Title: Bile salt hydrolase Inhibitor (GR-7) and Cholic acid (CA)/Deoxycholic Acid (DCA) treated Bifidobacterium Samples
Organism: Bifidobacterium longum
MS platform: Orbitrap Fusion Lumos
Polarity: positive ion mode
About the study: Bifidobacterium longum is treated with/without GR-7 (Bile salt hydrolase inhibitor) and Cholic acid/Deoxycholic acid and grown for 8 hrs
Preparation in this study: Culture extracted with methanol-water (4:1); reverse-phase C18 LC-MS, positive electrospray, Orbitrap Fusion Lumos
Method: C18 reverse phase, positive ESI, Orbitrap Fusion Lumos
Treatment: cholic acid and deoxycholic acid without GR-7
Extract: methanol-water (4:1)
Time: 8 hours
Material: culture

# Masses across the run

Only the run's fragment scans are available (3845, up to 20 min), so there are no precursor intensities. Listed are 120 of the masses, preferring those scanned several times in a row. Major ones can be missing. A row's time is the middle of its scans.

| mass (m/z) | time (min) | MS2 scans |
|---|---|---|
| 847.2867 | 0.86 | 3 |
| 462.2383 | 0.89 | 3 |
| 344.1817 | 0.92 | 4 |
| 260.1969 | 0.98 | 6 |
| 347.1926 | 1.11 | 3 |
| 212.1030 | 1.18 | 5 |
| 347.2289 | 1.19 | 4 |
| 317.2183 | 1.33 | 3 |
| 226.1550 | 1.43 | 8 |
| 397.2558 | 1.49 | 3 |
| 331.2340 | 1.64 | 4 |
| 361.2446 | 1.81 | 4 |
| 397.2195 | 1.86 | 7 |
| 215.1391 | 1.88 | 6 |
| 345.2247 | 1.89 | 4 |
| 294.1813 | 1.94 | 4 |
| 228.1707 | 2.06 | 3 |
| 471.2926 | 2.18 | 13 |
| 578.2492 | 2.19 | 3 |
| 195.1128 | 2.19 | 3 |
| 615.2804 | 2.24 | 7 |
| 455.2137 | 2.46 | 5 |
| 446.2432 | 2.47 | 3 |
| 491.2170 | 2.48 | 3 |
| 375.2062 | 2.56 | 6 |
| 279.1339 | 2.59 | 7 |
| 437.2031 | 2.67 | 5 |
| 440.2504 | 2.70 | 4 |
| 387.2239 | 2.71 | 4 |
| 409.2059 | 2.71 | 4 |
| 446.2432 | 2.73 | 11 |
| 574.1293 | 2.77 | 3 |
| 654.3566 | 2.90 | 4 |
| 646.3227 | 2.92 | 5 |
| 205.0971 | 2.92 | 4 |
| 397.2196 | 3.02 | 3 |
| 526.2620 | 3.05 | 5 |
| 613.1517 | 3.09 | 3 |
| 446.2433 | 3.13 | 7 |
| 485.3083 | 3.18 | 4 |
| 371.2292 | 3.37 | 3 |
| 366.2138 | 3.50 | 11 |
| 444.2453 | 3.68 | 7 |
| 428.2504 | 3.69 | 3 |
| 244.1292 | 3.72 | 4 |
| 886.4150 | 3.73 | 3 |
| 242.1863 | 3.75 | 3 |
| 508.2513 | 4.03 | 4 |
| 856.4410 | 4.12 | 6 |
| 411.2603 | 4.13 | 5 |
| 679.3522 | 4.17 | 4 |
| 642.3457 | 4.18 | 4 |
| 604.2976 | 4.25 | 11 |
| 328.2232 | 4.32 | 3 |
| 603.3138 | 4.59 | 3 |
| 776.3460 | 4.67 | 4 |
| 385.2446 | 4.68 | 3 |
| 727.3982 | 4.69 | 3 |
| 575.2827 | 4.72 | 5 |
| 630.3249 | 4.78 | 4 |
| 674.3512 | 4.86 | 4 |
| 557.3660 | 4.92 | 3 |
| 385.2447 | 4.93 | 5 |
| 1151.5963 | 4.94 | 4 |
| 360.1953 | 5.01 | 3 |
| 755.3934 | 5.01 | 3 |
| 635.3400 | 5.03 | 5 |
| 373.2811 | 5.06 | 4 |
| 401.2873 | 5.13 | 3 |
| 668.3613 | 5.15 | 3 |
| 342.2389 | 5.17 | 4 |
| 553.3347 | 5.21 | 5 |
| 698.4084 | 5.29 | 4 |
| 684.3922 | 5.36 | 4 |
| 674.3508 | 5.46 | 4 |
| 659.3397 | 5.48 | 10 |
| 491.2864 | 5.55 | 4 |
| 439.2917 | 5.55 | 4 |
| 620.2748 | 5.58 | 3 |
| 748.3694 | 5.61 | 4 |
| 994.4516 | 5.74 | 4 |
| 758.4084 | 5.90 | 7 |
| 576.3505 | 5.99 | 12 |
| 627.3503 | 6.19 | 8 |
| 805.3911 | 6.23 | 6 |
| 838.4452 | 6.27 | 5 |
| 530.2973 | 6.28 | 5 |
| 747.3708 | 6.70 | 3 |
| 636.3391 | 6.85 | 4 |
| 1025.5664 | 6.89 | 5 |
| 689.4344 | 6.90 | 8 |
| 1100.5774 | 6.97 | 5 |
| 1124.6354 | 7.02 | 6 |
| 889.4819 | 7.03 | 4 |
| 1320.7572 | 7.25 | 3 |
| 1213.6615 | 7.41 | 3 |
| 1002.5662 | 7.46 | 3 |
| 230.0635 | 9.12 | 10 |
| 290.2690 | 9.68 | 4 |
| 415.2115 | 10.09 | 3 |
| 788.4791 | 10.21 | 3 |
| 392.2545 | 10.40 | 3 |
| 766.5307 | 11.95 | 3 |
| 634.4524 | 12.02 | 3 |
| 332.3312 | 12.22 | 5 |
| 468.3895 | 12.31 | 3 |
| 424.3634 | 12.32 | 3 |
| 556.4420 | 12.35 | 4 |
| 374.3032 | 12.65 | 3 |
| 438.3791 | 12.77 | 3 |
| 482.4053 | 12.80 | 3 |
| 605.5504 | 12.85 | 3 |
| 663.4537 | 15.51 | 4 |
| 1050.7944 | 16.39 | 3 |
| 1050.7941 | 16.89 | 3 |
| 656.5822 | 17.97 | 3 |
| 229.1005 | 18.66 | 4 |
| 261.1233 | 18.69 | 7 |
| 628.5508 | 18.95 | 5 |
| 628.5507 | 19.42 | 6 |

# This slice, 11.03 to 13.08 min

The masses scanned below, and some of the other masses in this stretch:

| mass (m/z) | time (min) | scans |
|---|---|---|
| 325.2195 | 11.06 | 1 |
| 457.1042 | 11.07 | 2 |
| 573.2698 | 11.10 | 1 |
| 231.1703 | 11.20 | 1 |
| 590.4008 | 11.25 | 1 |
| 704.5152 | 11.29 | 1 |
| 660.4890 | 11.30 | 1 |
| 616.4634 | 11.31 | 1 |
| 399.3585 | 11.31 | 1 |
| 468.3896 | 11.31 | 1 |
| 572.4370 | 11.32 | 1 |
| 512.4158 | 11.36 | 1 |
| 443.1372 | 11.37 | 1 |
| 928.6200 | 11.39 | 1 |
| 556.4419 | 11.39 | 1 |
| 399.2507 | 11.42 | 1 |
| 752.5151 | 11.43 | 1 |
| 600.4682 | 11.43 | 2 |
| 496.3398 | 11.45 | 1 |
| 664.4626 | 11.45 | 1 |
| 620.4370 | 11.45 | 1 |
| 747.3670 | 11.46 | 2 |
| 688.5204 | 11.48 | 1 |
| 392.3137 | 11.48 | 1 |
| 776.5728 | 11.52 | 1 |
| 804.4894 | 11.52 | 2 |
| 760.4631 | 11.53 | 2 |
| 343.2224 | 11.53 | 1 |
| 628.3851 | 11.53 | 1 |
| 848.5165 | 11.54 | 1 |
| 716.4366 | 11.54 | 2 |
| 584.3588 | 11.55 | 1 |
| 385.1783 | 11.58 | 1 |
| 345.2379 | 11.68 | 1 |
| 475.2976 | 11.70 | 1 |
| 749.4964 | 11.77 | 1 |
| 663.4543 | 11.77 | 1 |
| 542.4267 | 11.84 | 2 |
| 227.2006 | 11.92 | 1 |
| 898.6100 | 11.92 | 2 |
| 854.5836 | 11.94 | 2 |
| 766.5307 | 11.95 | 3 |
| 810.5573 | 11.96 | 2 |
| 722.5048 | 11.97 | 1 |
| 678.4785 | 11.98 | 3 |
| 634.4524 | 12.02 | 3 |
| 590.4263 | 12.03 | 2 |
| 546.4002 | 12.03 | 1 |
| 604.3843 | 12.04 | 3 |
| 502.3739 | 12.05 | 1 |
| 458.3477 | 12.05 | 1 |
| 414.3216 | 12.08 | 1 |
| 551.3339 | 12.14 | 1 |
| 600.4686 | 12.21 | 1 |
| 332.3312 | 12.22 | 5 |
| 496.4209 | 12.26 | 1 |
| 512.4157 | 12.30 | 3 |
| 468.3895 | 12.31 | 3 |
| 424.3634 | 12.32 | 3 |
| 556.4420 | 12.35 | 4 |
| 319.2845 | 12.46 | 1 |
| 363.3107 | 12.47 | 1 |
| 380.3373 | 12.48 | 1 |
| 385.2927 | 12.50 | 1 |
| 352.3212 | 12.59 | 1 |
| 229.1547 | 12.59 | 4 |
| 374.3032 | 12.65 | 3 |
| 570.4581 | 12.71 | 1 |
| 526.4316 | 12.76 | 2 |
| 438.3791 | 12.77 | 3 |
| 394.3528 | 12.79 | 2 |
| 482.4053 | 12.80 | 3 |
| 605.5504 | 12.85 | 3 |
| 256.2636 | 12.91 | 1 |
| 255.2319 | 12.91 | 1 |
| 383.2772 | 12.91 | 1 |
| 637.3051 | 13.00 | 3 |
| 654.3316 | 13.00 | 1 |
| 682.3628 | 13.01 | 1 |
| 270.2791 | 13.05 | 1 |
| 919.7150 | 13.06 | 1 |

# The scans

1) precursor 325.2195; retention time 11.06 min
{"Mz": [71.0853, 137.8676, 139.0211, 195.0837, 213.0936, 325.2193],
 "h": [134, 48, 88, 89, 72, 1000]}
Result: Ion formula probably C19H33O2S+. (p = 0.53).
Peaks: 325.2193 C19H33O2S+ precursor | 213.0936 C11H17O2S+ (loss of C8H16) | 195.0837 C11H15OS+ (loss of C8H18O) | 139.0211 C7H7OS+ (loss of C12H26O) | 71.0853 C5H11+

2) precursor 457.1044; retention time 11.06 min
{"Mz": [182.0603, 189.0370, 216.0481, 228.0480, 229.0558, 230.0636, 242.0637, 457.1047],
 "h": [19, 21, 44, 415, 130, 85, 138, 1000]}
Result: Ion formula probably C26H21N2O2S2+. (p = 0.76).
Peaks: 457.1047 C26H21N2O2S2+ precursor | 242.0637 C14H12NOS+ | 230.0636 C13H12NOS+ | 229.0558 C13H11NOS+• | 228.0480 C13H10NOS+ | 216.0481 C12H10NOS+ | 189.0370 C11H9OS+ | 182.0603 C12H8NO+

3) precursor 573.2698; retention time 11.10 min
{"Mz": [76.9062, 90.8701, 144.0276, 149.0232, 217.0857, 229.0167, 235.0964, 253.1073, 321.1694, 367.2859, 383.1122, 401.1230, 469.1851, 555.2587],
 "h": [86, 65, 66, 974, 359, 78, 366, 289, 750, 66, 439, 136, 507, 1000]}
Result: Ion formula probably C31H41O10+. (p = 0.85).
Peaks: 555.2587 C31H39O9+ (loss of H2O) | 469.1851 C26H29O8+ (loss of C5H12O2) | 401.1230 C21H21O8+ (loss of C10H20O2) | 383.1122 C21H19O7+ (loss of C10H22O3) | 321.1694 C18H25O5+ | 253.1073 C13H17O5+ | 235.0964 C13H15O4+ | 217.0857 C13H13O3+ | 149.0232 C8H5O3+

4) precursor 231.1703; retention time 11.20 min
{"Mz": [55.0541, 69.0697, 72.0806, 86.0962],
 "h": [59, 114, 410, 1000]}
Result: [M+H]+ of C11H22N2O3; a weak lead is H-Ile-Val-OH, CCC(C)C(N)C(=O)NC(C(=O)O)C(C)C or something close to it. (p = 0.56). Class: Carboxylic acids and derivatives.
Peaks: 86.0962 C5H12N+ (loss of C6H11NO3) | 72.0806 C4H10N+ (loss of C7H13NO3) | 69.0697 C5H9+ (loss of C6H14N2O3) | 55.0541 C4H7+ (loss of C7H16N2O3)
Candidates for C11H22N2O3 [M+H]+, with the chance of each: 29% H-Ile-Val-OH, CCC(C)C(N)C(=O)NC(C(=O)O)C(C)C | 6% Leucylvaline, CC(C)CC(N)C(=O)NC(C(=O)O)C(C)C | 65% other

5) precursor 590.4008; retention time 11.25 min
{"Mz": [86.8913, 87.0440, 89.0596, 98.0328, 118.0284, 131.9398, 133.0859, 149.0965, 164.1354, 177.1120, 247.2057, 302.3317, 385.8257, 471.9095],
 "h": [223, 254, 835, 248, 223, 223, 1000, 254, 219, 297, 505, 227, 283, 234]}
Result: Fragments with one fitting formula: 133.0859 C6H13O3+, 118.0284 C7H4NO+, 89.0596 C4H9O2+, 87.0440 C4H7O2+. Possible markers: 133.0859 (polyethylene glycol unit), 89.0596 (polyethylene glycol unit). Tentative formulas, best first: C29H56N3O9+ 0.19.

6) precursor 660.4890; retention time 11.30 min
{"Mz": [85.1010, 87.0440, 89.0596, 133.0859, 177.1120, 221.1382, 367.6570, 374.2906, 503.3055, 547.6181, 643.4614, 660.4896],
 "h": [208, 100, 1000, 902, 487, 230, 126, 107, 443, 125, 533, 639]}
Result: Likely formula C32H66O12 ([M+NH4]+, ion C32H70NO12+). (p = 0.98).
Peaks: 660.4896 C32H70NO12+ precursor | 643.4614 C32H67O12+ (loss of NH3) | 503.3055 C22H47O12+ (loss of C10H23N) | 221.1382 C10H21O5+ | 177.1120 C8H17O4+ | 133.0859 C6H13O3+ | 89.0596 C4H9O2+ | 87.0440 C4H7O2+ | 85.1010 C6H13+
Candidates for C32H66O12 [M+NH4]+, with the chance of each: 44% CCCCCCCCCCOCCOCCOCCOCCOCCOCCOCCOCCOCCOCCOCCO | 56% other

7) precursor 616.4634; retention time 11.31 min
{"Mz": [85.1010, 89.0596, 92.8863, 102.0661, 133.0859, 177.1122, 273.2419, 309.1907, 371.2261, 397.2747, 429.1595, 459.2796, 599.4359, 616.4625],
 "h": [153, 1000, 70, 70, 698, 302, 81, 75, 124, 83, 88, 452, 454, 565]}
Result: [M+NH4]+ of C30H62O11; a weak lead is CCCCCCCCCCOCCOCCOCCOCCOCCOCCOCCOCCOCCOCCO or something close to it. (p = 0.54). Class: Organooxygen compounds.
Peaks: 616.4625 C30H66NO11+ precursor | 599.4359 C30H63O11+ (loss of NH3) | 459.2796 C20H43O11+ (loss of C10H23N) | 309.1907 C14H29O7+ | 273.2419 C16H33O3+ | 177.1122 C8H17O4+ | 133.0859 C6H13O3+ | 89.0596 C4H9O2+ | 85.1010 C6H13+

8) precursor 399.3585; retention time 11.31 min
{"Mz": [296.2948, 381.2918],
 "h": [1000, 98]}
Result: [M+H]+ of C23H46N2O3; a weak lead is pendecamaine, CCCCCCCCCCCCCCCC(=O)NCCC[N+](C)(C)CC(=O)[O-] or something close to it. (p = 0.60). Class: Carboxylic acids and derivatives.
Peaks: 296.2948 C19H38NO+ (loss of C4H9NO2)

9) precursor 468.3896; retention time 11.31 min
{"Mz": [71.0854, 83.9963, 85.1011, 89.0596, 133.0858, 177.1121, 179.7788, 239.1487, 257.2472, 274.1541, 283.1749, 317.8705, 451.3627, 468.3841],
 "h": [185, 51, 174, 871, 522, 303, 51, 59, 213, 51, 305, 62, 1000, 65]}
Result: [M+NH4]+ of C24H50O7; a weak lead is Hexaethylene glycol monododecyl ether, CCCCCCCCCCCCOCCOCCOCCOCCOCCOCCO or something close to it. (p = 0.52). Class: Organooxygen compounds.
Peaks: 468.3841 C24H54NO7+ precursor | 451.3627 C24H51O7+ (loss of NH3) | 283.1749 C12H27O7+ (loss of C12H27N) | 257.2472 C16H33O2+ | 239.1487 C10H23O6+ | 85.1011 C6H13+ | 71.0854 C5H11+
Candidates for C24H50O7 [M+NH4]+, with the chance of each: 38% Hexaethylene glycol monododecyl ether, CCCCCCCCCCCCOCCOCCOCCOCCOCCOCCO | 62% other

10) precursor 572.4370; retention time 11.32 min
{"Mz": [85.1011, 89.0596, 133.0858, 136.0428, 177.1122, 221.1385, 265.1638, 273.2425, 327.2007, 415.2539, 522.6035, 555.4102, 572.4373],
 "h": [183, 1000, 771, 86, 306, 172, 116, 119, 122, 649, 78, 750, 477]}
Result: [M+NH4]+ of C28H58O10; a weak lead is CCCCCCCCCCOCCOCCOCCOCCOCCOCCOCCOCCOCCO or something close to it. (p = 0.55). Class: Organooxygen compounds.
Peaks: 572.4373 C28H62NO10+ precursor | 555.4102 C28H59O10+ (loss of NH3) | 415.2539 C18H39O10+ (loss of C10H23N) | 327.2007 C14H31O8+ | 273.2425 C16H33O3+ | 265.1638 C12H25O6+ | 221.1385 C10H21O5+ | 177.1122 C8H17O4+ | 133.0858 C6H13O3+ | 89.0596 C4H9O2+ | 85.1011 C6H13+

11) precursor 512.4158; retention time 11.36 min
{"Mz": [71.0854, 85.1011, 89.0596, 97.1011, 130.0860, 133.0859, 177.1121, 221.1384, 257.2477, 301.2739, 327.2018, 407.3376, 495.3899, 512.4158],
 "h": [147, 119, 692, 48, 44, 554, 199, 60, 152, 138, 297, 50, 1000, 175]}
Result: [M+NH4]+ of C26H54O8; a weak lead is Dodecylheptaglycol, CCCCCCCCCCCCOCCOCCOCCOCCOCCOCCOCCO or something close to it. (p = 0.52).
Peaks: 512.4158 C26H58NO8+ precursor | 495.3899 C26H55O8+ (loss of NH3) | 407.3376 C22H47O6+ (loss of C4H11NO2) | 327.2018 C14H31O8+ (loss of C12H27N) | 257.2477 C16H33O2+ | 221.1384 C10H21O5+ | 177.1121 C8H17O4+ | 133.0859 C6H13O3+ | 97.1011 C7H13+ | 89.0596 C4H9O2+ | 85.1011 C6H13+ | 71.0854 C5H11+
Candidates for C26H54O8 [M+NH4]+, with the chance of each: 39% Dodecylheptaglycol, CCCCCCCCCCCCOCCOCCOCCOCCOCCOCCOCCO | 61% other

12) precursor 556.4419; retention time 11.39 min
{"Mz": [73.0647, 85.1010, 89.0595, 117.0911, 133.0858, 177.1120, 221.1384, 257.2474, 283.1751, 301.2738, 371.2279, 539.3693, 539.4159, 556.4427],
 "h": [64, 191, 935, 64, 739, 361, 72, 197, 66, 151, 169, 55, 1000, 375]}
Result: [M+NH4]+ of C28H58O9; a weak lead is Octaethylene glycol monododecyl ether, CCCCCCCCCCCCOCCOCCOCCOCCOCCOCCOCCOCCO or something close to it. (p = 0.53). Class: Organooxygen compounds.
Peaks: 556.4427 C28H62NO9+ precursor | 539.4159 C28H59O9+ (loss of NH3) | 371.2279 C16H35O9+ (loss of C12H27N) | 301.2738 C18H37O3+ | 283.1751 C12H27O7+ | 257.2474 C16H33O2+ | 221.1384 C10H21O5+ | 177.1120 C8H17O4+ | 133.0858 C6H13O3+ | 117.0911 C6H13O2+ | 89.0595 C4H9O2+ | 85.1010 C6H13+ | 73.0647 C4H9O+
Candidates for C28H58O9 [M+NH4]+, with the chance of each: 45% Octaethylene glycol monododecyl ether, CCCCCCCCCCCCOCCOCCOCCOCCOCCOCCOCCOCCO | 55% other

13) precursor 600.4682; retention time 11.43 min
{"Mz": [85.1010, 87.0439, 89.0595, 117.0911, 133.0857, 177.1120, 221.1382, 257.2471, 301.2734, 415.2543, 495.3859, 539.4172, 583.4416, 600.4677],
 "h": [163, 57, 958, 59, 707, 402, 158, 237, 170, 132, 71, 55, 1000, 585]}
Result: [M+NH4]+ of C30H62O10; a weak lead is Polidocanol, CCCCCCCCCCCCOCCOCCOCCOCCOCCOCCOCCOCCOCCO or something close to it. (p = 0.55). Class: Organooxygen compounds.
Peaks: 600.4677 C30H66NO10+ precursor | 583.4416 C30H63O10+ (loss of NH3) | 415.2543 C18H39O10+ (loss of C12H27N) | 301.2734 C18H37O3+ | 257.2471 C16H33O2+ | 221.1382 C10H21O5+ | 177.1120 C8H17O4+ | 133.0857 C6H13O3+ | 117.0911 C6H13O2+ | 89.0595 C4H9O2+ | 87.0439 C4H7O2+ | 85.1010 C6H13+

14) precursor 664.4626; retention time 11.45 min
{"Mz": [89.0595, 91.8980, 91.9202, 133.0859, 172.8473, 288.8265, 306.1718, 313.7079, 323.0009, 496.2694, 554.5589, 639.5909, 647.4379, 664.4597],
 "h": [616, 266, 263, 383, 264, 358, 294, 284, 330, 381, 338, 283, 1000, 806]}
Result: Ion formula probably C34H66NO11+. This spectrum alone may not be enough to confirm it.

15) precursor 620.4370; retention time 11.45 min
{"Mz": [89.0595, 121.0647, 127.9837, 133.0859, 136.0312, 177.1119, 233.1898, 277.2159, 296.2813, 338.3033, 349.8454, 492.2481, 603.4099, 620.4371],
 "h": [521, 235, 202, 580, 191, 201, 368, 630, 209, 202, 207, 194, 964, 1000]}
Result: [M+NH4]+ of C32H58O10; a weak lead is CCCCCCCCc1ccc(OCCOCCOCCOCCOCCOCCOCCOCCOCCO)cc1 or something close to it. (p = 0.50).
Peaks: 620.4371 C32H62NO10+ precursor | 603.4099 C32H59O10+ (loss of NH3) | 277.2159 C18H29O2+ | 233.1898 C16H25O+ | 177.1119 C8H17O4+ | 133.0859 C6H13O3+ | 121.0647 C8H9O+ | 89.0595 C4H9O2+
Candidates for C32H58O10 [M+NH4]+, with the chance of each: 35% CCCCCCCCc1ccc(OCCOCCOCCOCCOCCOCCOCCOCCOCCO)cc1 | 65% other

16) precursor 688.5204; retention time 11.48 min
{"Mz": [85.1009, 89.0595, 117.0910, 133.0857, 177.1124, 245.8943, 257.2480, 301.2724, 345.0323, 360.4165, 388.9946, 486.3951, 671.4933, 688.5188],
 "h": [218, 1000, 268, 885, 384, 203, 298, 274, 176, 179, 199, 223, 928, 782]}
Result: Likely formula C34H70O12 ([M+NH4]+, ion C34H74NO12+). (p = 0.83). Class: Organooxygen compounds.
Peaks: 688.5188 C34H74NO12+ precursor | 671.4933 C34H71O12+ (loss of NH3) | 257.2480 C16H33O2+ | 177.1124 C8H17O4+ | 133.0857 C6H13O3+ | 117.0910 C6H13O2+ | 89.0595 C4H9O2+ | 85.1009 C6H13+
Candidates for C34H70O12 [M+NH4]+, with the chance of each: 48% CCCCCCCCCCCCOCCOCCOCCOCCOCCOCCOCCOCCOCCOCCOCCO | 52% other

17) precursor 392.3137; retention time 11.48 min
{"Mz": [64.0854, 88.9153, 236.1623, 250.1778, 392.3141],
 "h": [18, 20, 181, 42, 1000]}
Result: Ion formula probably C22H43NNaO3+. (p = 0.55).
Peaks: 392.3141 C22H43NNaO3+ precursor | 250.1778 C13H25NNaO2+ (loss of C9H18O) | 236.1623 C12H23NNaO2+ (loss of C10H20O)

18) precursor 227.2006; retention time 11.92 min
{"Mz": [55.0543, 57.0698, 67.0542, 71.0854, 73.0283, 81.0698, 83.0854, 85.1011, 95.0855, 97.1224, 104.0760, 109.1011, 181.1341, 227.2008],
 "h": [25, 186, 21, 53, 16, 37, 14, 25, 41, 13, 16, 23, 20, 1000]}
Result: The ion is C14H27O2+. (p = 1.00). Class: Fatty Acyls.
Peaks: 227.2008 C14H27O2+ precursor | 109.1011 C8H13+ (loss of C6H14O2) | 95.0855 C7H11+ (loss of C7H16O2) | 85.1011 C6H13+ (loss of C8H14O2) | 83.0854 C6H11+ (loss of C8H16O2) | 81.0698 C6H9+ (loss of C8H18O2) | 73.0283 C3H5O2+ (loss of C11H22) | 71.0854 C5H11+ (loss of C9H16O2) | 67.0542 C5H7+ (loss of C9H20O2) | 57.0698 C4H9+ (loss of C10H18O2) | 55.0543 C4H7+ (loss of C10H20O2)

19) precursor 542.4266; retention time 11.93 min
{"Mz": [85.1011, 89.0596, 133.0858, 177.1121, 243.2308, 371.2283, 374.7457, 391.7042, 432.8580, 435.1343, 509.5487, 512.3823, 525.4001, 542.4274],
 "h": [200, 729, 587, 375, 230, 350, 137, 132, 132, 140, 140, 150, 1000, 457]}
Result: Likely formula C27H56O9 ([M+NH4]+, ion C27H60NO9+). (p = 0.95). Class: Organooxygen compounds.
Peaks: 542.4274 C27H60NO9+ precursor | 525.4001 C27H57O9+ (loss of NH3) | 371.2283 C16H35O9+ (loss of C11H25N) | 243.2308 C15H31O2+ | 177.1121 C8H17O4+ | 133.0858 C6H13O3+ | 89.0596 C4H9O2+ | 85.1011 C6H13+
Candidates for C27H56O9 [M+NH4]+, with the chance of each: 50% CCCCCCCCCCCOCCOCCOCCOCCOCCOCCOCCOCCO | 50% other

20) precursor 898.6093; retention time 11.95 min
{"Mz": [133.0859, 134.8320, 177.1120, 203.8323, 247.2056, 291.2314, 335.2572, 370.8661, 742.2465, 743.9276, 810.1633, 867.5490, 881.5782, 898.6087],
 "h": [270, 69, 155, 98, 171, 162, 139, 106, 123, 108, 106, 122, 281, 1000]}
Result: Ion formula probably C45H88NO16+.

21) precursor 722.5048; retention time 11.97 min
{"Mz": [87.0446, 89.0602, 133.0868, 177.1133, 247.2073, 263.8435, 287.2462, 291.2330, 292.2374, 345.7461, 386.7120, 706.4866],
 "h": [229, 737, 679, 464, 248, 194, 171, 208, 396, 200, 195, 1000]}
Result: Ion formula probably C37H72NO12+. (p = 0.51).
Peaks: 133.0868 C6H13O3+ | 89.0602 C4H9O2+ | 87.0446 C4H7O2+
Candidates for C37H68O12 [M+NH4]+, with the chance of each: 16% CCCCCCCCCc1ccc(OCCOCCOCCOCCOCCOCCOCCOCCOCCOCCOCCO)cc1 | 84% other

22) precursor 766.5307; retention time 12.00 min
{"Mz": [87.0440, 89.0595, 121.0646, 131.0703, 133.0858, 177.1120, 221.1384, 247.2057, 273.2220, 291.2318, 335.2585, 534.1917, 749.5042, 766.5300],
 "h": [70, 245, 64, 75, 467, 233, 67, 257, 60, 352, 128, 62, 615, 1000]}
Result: Tentatively CCCCCCCCCc1ccc(OCCOCCOCCOCCOCCOCCOCCOCCOCCOCCOCCOCCO)cc1 (C39H72O13, [M+NH4]+). (p = 0.68). Class: Phenol ethers.
Peaks: 766.5300 C39H76NO13+ precursor | 749.5042 C39H73O13+ (loss of NH3) | 335.2585 C21H35O3+ | 291.2318 C19H31O2+ | 273.2220 C19H29O+ | 247.2057 C17H27O+ | 221.1384 C10H21O5+ | 177.1120 C8H17O4+ | 133.0858 C6H13O3+ | 131.0703 C6H11O3+ | 121.0646 C8H9O+ | 89.0595 C4H9O2+ | 87.0440 C4H7O2+
Candidates for C39H72O13 [M+NH4]+, with the chance of each: 68% CCCCCCCCCc1ccc(OCCOCCOCCOCCOCCOCCOCCOCCOCCOCCOCCOCCO)cc1 | 32% other

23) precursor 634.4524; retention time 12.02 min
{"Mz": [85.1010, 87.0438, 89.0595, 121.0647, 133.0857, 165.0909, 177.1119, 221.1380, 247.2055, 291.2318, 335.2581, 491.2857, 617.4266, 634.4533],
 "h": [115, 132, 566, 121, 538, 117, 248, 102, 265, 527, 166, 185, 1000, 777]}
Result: Formula C33H60O10, ion [M+NH4]+. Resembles Nonoxynol-9 (CCCCCCCCCc1ccc(OCCOCCOCCOCCOCCOCCOCCOCCOCCO)cc1) but not peak for peak; possibly an isomer.
Peaks: 634.4533 C33H64NO10+ precursor | 617.4266 C33H61O10+ (loss of NH3) | 491.2857 C24H43O10+ (loss of C9H21N) | 335.2581 C21H35O3+ | 291.2318 C19H31O2+ | 247.2055 C17H27O+ | 221.1380 C10H21O5+ | 177.1119 C8H17O4+ | 165.0909 C10H13O2+ | 133.0857 C6H13O3+ | 121.0647 C8H9O+ | 89.0595 C4H9O2+ | 87.0438 C4H7O2+ | 85.1010 C6H13+

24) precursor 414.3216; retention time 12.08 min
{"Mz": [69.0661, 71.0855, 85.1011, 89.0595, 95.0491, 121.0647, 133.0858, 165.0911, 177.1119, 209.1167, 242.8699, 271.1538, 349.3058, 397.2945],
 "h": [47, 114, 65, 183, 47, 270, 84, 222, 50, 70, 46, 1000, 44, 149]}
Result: The ion is C23H44NO5+. (p = 1.00).
Peaks: 397.2945 C23H41O5+ (loss of NH3) | 271.1538 C14H23O5+ (loss of C9H21N) | 209.1167 C12H17O3+ | 165.0911 C10H13O2+ | 121.0647 C8H9O+ | 95.0491 C6H7O+ | 85.1011 C6H13+ | 71.0855 C5H11+

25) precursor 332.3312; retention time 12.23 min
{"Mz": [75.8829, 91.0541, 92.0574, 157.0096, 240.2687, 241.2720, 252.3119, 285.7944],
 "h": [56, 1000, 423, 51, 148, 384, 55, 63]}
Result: Benzyl-dimethyl-tetradecylammonium, CCCCCCCCCCCCCC[N+](C)(C)Cc1ccccc1 or a close isomer (C23H42N, [M]+). (p = 0.94). Class: Benzene and substituted derivatives.
Peaks: 240.2687 C16H34N+ (loss of C7H8) | 91.0541 C7H7+

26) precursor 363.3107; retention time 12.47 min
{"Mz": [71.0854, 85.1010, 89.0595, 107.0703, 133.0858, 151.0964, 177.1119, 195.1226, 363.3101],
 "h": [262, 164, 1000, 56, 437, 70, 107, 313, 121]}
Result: The ion is C20H43O5+. (p = 1.00). Class: Organooxygen compounds.
Peaks: 363.3101 C20H43O5+ precursor | 195.1226 C8H19O5+ (loss of C12H24) | 151.0964 C6H15O4+ | 107.0703 C4H11O3+ | 85.1010 C6H13+ | 71.0854 C5H11+

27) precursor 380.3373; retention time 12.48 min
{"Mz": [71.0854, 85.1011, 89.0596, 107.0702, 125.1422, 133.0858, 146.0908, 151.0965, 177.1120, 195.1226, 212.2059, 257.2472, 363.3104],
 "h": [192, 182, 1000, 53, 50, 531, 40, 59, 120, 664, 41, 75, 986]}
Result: Likely 3,6,9,12-Tetraoxatetracosan-1-ol, CCCCCCCCCCCCOCCOCCOCCOCCO or a close isomer (C20H42O5, [M+NH4]+). (p = 0.82). Class: Organooxygen compounds.
Peaks: 363.3104 C20H43O5+ (loss of NH3) | 195.1226 C8H19O5+ (loss of C12H27N) | 151.0965 C6H15O4+ | 107.0702 C4H11O3+ | 85.1011 C6H13+ | 71.0854 C5H11+

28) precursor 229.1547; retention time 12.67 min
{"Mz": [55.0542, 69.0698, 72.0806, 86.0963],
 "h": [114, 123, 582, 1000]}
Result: The ion is C11H21N2O3+. (p = 0.98).
Peaks: 86.0963 C5H12N+ (loss of C6H9NO3) | 72.0806 C4H10N+ (loss of C7H11NO3) | 69.0698 C5H9+ (loss of C6H12N2O3) | 55.0542 C4H7+ (loss of C7H14N2O3)

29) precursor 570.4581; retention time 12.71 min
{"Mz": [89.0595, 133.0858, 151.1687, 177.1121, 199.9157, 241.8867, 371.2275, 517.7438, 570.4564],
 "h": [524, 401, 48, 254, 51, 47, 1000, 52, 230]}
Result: Likely formula C29H60O9 ([M+NH4]+, ion C29H64NO9+). (p = 0.92).
Peaks: 570.4564 C29H64NO9+ precursor | 371.2275 C16H35O9+ (loss of C13H29N) | 177.1121 C8H17O4+ | 133.0858 C6H13O3+ | 89.0595 C4H9O2+
Candidates for C29H60O9 [M+NH4]+, with the chance of each: 23% CCCCCCCCCCCC(C)OCCOCCOCCOCCOCCOCCOCCOCCO | 6% CCCCCCCCCCCCCOCCOCCOCCOCCOCCOCCOCCOCCO | 3% CCCCCCC(CCCCCC)OCCOCCOCCOCCOCCOCCOCCOCCO (in silico) | 68% other

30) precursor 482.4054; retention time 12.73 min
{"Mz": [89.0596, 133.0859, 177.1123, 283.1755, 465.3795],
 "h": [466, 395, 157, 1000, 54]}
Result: Likely formula C25H52O7 ([M+NH4]+, ion C25H56NO7+). (p = 0.91). Class: Organooxygen compounds.
Peaks: 465.3795 C25H53O7+ (loss of NH3) | 283.1755 C12H27O7+ (loss of C13H29N)
Candidates for C25H52O7 [M+NH4]+, with the chance of each: 28% CCCCCCCCCCCCCOCCOCCOCCOCCOCCOCCO | 6% CCCCCCCCCCCC(C)OCCOCCOCCOCCOCCOCCO (in silico) | 66% other

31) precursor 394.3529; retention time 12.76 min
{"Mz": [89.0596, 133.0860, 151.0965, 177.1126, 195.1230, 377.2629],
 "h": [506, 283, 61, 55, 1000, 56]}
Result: Likely formula C21H44O5 ([M+NH4]+, ion C21H48NO5+). (p = 0.98). Class: Organooxygen compounds.
Peaks: 195.1230 C8H19O5+ (loss of C13H29N) | 151.0965 C6H15O4+
Candidates for C21H44O5 [M+NH4]+, with the chance of each: 13% 2-[2-[2-(2-tridecoxyethoxy)ethoxy]ethoxy]ethanol, CCCCCCCCCCCCCOCCOCCOCCOCCO | 6% 2-[2-[2-(2-tridecan-7-yloxyethoxy)ethoxy]ethoxy]ethanol, CCCCCCC(CCCCCC)OCCOCCOCCOCCO | 4% CCCCCCCCCCCC(C)OCCOCCOCCOCCO (in silico) | 77% other

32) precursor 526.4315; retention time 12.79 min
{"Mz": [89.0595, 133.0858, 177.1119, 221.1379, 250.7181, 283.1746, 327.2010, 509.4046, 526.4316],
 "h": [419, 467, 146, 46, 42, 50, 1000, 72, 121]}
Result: Likely formula C27H56O8 ([M+NH4]+, ion C27H60NO8+). (p = 0.90). Class: Organooxygen compounds.
Peaks: 526.4316 C27H60NO8+ precursor | 509.4046 C27H57O8+ (loss of NH3) | 327.2010 C14H31O8+ (loss of C13H29N) | 283.1746 C12H27O7+

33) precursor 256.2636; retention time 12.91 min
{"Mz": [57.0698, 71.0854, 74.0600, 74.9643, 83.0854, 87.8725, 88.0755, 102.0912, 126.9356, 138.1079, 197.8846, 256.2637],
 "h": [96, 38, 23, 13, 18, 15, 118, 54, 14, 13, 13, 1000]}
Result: Likely Palmitamide, CCCCCCCCCCCCCCCC(N)=O or a close isomer (C16H33NO, [M+H]+). (p = 0.84). Class: Fatty Acyls.
Peaks: 256.2637 C16H34NO+ precursor | 102.0912 C5H12NO+ (loss of C11H22) | 88.0755 C4H10NO+ (loss of C12H24) | 83.0854 C6H11+ (loss of C10H23NO) | 74.0600 C3H8NO+ (loss of C13H26) | 71.0854 C5H11+ (loss of C11H23NO) | 57.0698 C4H9+ (loss of C12H25NO)

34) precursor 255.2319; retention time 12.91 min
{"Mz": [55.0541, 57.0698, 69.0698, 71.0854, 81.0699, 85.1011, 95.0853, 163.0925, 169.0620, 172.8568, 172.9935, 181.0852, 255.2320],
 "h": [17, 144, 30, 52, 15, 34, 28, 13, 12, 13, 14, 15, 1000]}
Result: The ion is C16H31O2+. (p = 1.00).
Peaks: 255.2320 C16H31O2+ precursor | 95.0853 C7H11+ (loss of C9H20O2) | 85.1011 C6H13+ (loss of C10H18O2) | 81.0699 C6H9+ (loss of C10H22O2) | 71.0854 C5H11+ (loss of C11H20O2) | 69.0698 C5H9+ (loss of C11H22O2) | 57.0698 C4H9+ (loss of C12H22O2) | 55.0541 C4H7+
Candidates for C16H32O3 [M+H-H2O]+, with the chance of each: 26% 2-hydroxyethyl tetradecanoate, CCCCCCCCCCCCCC(=O)OCCO | 74% other

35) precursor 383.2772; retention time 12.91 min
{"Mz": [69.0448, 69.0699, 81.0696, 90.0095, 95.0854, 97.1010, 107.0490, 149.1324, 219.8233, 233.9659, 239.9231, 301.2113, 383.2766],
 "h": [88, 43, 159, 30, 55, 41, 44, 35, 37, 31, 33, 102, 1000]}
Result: Fragments with one fitting formula: 149.1324 C11H17+, 107.0490 C7H7O+, 97.1010 C7H13+, 95.0854 C7H11+, 81.0696 C6H9+, 69.0699 C5H9+, 69.0448 C3H5N2+.

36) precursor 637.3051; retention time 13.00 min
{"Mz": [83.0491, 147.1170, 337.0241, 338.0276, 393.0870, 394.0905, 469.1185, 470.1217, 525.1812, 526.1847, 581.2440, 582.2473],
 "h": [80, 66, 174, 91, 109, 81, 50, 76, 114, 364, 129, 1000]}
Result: Ion formula probably C33H51O8P2+. This scan alone may not settle the call.

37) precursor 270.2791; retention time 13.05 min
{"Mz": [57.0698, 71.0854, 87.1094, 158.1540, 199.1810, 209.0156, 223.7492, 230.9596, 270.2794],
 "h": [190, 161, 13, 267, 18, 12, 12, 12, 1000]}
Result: Likely formula C17H35NO ([M+H]+, ion C17H36NO+). (p = 0.97).
Peaks: 270.2794 C17H36NO+ precursor | 158.1540 C9H20NO+ (loss of C8H16) | 71.0854 C5H11+ (loss of C12H25NO) | 57.0698 C4H9+
Candidates for C17H35NO [M+H]+, with the chance of each: 28% N,N-bis(2-ethylhexyl)formamide, CCCCC(CC)CN(C=O)CC(CC)CCCC | 6% N,N-dioctylformamide, CCCCCCCCN(C=O)CCCCCCCC | 4% N-octylnonanamide, CCCCCCCCNC(=O)CCCCCCCC | 62% other

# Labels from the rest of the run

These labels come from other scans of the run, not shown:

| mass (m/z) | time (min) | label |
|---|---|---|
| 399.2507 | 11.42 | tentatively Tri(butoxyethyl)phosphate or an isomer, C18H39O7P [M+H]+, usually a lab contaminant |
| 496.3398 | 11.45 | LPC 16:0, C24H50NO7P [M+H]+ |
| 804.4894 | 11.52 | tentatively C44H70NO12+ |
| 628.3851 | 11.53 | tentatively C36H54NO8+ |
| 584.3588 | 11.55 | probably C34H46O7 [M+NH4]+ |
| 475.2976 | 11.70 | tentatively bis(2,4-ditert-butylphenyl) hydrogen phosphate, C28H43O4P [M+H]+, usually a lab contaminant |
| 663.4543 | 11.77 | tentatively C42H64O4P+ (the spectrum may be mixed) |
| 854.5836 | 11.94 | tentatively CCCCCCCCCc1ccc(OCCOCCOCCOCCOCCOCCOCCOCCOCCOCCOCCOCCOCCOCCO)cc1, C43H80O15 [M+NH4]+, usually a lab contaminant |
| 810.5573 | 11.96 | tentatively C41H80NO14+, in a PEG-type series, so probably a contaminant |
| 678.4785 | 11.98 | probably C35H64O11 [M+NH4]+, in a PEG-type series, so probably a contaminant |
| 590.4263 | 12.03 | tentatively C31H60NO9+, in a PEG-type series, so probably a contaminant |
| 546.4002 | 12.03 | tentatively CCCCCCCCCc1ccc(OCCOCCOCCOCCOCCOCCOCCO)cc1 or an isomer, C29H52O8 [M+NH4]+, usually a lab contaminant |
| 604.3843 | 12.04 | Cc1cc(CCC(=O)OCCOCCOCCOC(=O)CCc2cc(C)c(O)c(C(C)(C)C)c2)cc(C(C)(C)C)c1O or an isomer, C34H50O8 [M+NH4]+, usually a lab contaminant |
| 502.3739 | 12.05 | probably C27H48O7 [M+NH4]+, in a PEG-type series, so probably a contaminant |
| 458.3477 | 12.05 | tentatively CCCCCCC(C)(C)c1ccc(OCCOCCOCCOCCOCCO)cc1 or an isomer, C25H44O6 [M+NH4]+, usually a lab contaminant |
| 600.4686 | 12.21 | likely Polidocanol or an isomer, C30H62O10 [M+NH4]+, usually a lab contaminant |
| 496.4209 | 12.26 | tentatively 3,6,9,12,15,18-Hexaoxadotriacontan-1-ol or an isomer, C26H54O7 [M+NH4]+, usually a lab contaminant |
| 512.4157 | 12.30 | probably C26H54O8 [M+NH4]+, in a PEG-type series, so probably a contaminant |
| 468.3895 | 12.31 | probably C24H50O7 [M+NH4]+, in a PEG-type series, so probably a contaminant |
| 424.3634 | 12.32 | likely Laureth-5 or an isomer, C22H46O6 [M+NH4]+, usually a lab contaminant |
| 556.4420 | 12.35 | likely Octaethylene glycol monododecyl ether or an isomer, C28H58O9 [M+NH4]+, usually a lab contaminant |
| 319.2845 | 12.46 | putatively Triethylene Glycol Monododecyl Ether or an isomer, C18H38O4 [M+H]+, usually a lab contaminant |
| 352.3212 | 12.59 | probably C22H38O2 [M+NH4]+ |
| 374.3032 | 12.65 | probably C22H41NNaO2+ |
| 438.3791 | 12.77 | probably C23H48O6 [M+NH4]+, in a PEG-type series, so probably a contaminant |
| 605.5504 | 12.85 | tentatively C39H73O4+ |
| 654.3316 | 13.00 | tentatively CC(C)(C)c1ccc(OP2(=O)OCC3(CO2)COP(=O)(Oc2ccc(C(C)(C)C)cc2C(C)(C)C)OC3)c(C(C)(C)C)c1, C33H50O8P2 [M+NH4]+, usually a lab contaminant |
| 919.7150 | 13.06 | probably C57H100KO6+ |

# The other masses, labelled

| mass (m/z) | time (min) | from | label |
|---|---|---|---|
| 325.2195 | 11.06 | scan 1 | tentatively C19H33O2S+ |
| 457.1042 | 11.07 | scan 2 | tentatively C26H21N2O2S2+ |
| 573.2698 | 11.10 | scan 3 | tentatively C31H41O10+ |
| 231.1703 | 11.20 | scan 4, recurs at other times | tentatively H-Ile-Val-OH or an isomer, C11H22N2O3 [M+H]+ (perhaps background, or a peak's tail) |
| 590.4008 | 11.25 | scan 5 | no label |
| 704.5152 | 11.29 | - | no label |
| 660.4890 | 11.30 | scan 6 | probably C32H66O12 [M+NH4]+ |
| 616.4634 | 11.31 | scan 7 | tentatively CCCCCCCCCCOCCOCCOCCOCCOCCOCCOCCOCCOCCOCCO or an isomer, C30H62O11 [M+NH4]+, usually a lab contaminant |
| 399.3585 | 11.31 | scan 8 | tentatively pendecamaine or an isomer, C23H46N2O3 [M+H]+, usually a lab contaminant |
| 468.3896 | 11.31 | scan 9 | tentatively Hexaethylene glycol monododecyl ether or an isomer, C24H50O7 [M+NH4]+, usually a lab contaminant |
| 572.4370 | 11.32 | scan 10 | tentatively CCCCCCCCCCOCCOCCOCCOCCOCCOCCOCCOCCOCCO or an isomer, C28H58O10 [M+NH4]+, usually a lab contaminant |
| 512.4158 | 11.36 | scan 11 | tentatively Dodecylheptaglycol or an isomer, C26H54O8 [M+NH4]+, usually a lab contaminant |
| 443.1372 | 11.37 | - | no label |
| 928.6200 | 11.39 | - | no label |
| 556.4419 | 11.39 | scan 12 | tentatively Octaethylene glycol monododecyl ether or an isomer, C28H58O9 [M+NH4]+, usually a lab contaminant |
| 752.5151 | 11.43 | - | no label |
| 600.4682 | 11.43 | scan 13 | tentatively Polidocanol or an isomer, C30H62O10 [M+NH4]+, usually a lab contaminant |
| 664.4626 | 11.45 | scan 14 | tentatively C34H66NO11+ |
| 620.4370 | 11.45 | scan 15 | tentatively CCCCCCCCc1ccc(OCCOCCOCCOCCOCCOCCOCCOCCOCCO)cc1 or an isomer, C32H58O10 [M+NH4]+, usually a lab contaminant |
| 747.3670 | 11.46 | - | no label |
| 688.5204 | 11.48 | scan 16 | probably C34H70O12 [M+NH4]+ |
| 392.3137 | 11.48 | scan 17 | tentatively C22H43NNaO3+ |
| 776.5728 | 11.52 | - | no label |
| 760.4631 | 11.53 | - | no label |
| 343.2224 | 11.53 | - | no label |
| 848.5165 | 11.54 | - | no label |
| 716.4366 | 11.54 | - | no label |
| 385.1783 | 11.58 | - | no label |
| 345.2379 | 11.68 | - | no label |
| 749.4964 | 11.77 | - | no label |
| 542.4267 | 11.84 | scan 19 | probably C27H56O9 [M+NH4]+ |
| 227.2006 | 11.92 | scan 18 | C14H27O2+ |
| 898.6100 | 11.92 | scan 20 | tentatively C45H88NO16+, in a PEG-type series, so probably a contaminant |
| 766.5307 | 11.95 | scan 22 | tentatively CCCCCCCCCc1ccc(OCCOCCOCCOCCOCCOCCOCCOCCOCCOCCOCCOCCO)cc1, C39H72O13 [M+NH4]+, usually a lab contaminant |
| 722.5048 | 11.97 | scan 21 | tentatively C37H72NO12+, in a PEG-type series, so probably a contaminant |
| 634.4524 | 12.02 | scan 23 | tentatively Nonoxynol-9 or an isomer, C33H60O10 [M+NH4]+, usually a lab contaminant |
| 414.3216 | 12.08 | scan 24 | C23H44NO5+, in a PEG-type series, so probably a contaminant |
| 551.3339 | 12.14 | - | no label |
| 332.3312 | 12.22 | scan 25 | Benzyl-dimethyl-tetradecylammonium or an isomer, C23H42N [M]+, usually a lab contaminant |
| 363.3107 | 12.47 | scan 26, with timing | probably [M+H]+ of the molecule that gives 380.3373 (likely 3,6,9,12-Tetraoxatetracosan-1-ol or an isomer), usually a lab contaminant |
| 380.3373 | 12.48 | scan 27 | likely 3,6,9,12-Tetraoxatetracosan-1-ol or an isomer, C20H42O5 [M+NH4]+, usually a lab contaminant |
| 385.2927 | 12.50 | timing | probably [M+Na]+ of the molecule that gives 380.3373 (likely 3,6,9,12-Tetraoxatetracosan-1-ol or an isomer), usually a lab contaminant |
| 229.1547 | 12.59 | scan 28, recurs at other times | C11H21N2O3+ (perhaps background, or a peak's tail) |
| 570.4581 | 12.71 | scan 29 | probably C29H60O9 [M+NH4]+, in a PEG-type series, so probably a contaminant |
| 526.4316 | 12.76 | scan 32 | probably C27H56O8 [M+NH4]+, in a PEG-type series, so probably a contaminant |
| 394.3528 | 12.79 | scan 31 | probably C21H44O5 [M+NH4]+, in a PEG-type series, so probably a contaminant |
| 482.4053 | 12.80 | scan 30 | probably C25H52O7 [M+NH4]+, in a PEG-type series, so probably a contaminant |
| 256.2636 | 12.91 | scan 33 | likely Palmitamide or an isomer, C16H33NO [M+H]+, usually a lab contaminant |
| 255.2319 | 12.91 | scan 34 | C16H31O2+ |
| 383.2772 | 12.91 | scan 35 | no label |
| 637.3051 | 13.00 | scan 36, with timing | probably [M+H]+ of the molecule that gives 654.3316 (C33H50O8P2), usually a lab contaminant |
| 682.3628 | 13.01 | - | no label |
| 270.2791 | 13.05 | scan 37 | probably C17H35NO [M+H]+ |

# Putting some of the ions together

- At 12.48 min, 3 masses probably come from one molecule, likely 3,6,9,12-Tetraoxatetracosan-1-ol or an isomer (C20H42O5), usually a lab contaminant: 380.3373 [M+NH4]+, 363.3107 [M+H]+ and 385.2927 [M+Na]+.
- At 13.00 min, 2 masses probably come from one molecule, tentatively CC(C)(C)c1ccc(OP2(=O)OCC3(CO2)COP(=O)(Oc2ccc(C(C)(C)C)cc2C(C)(C)C)OC3)c(C(C)(C)C)c1 (C33H50O8P2), usually a lab contaminant: 654.3316 [M+NH4]+ and 637.3051 [M+H]+.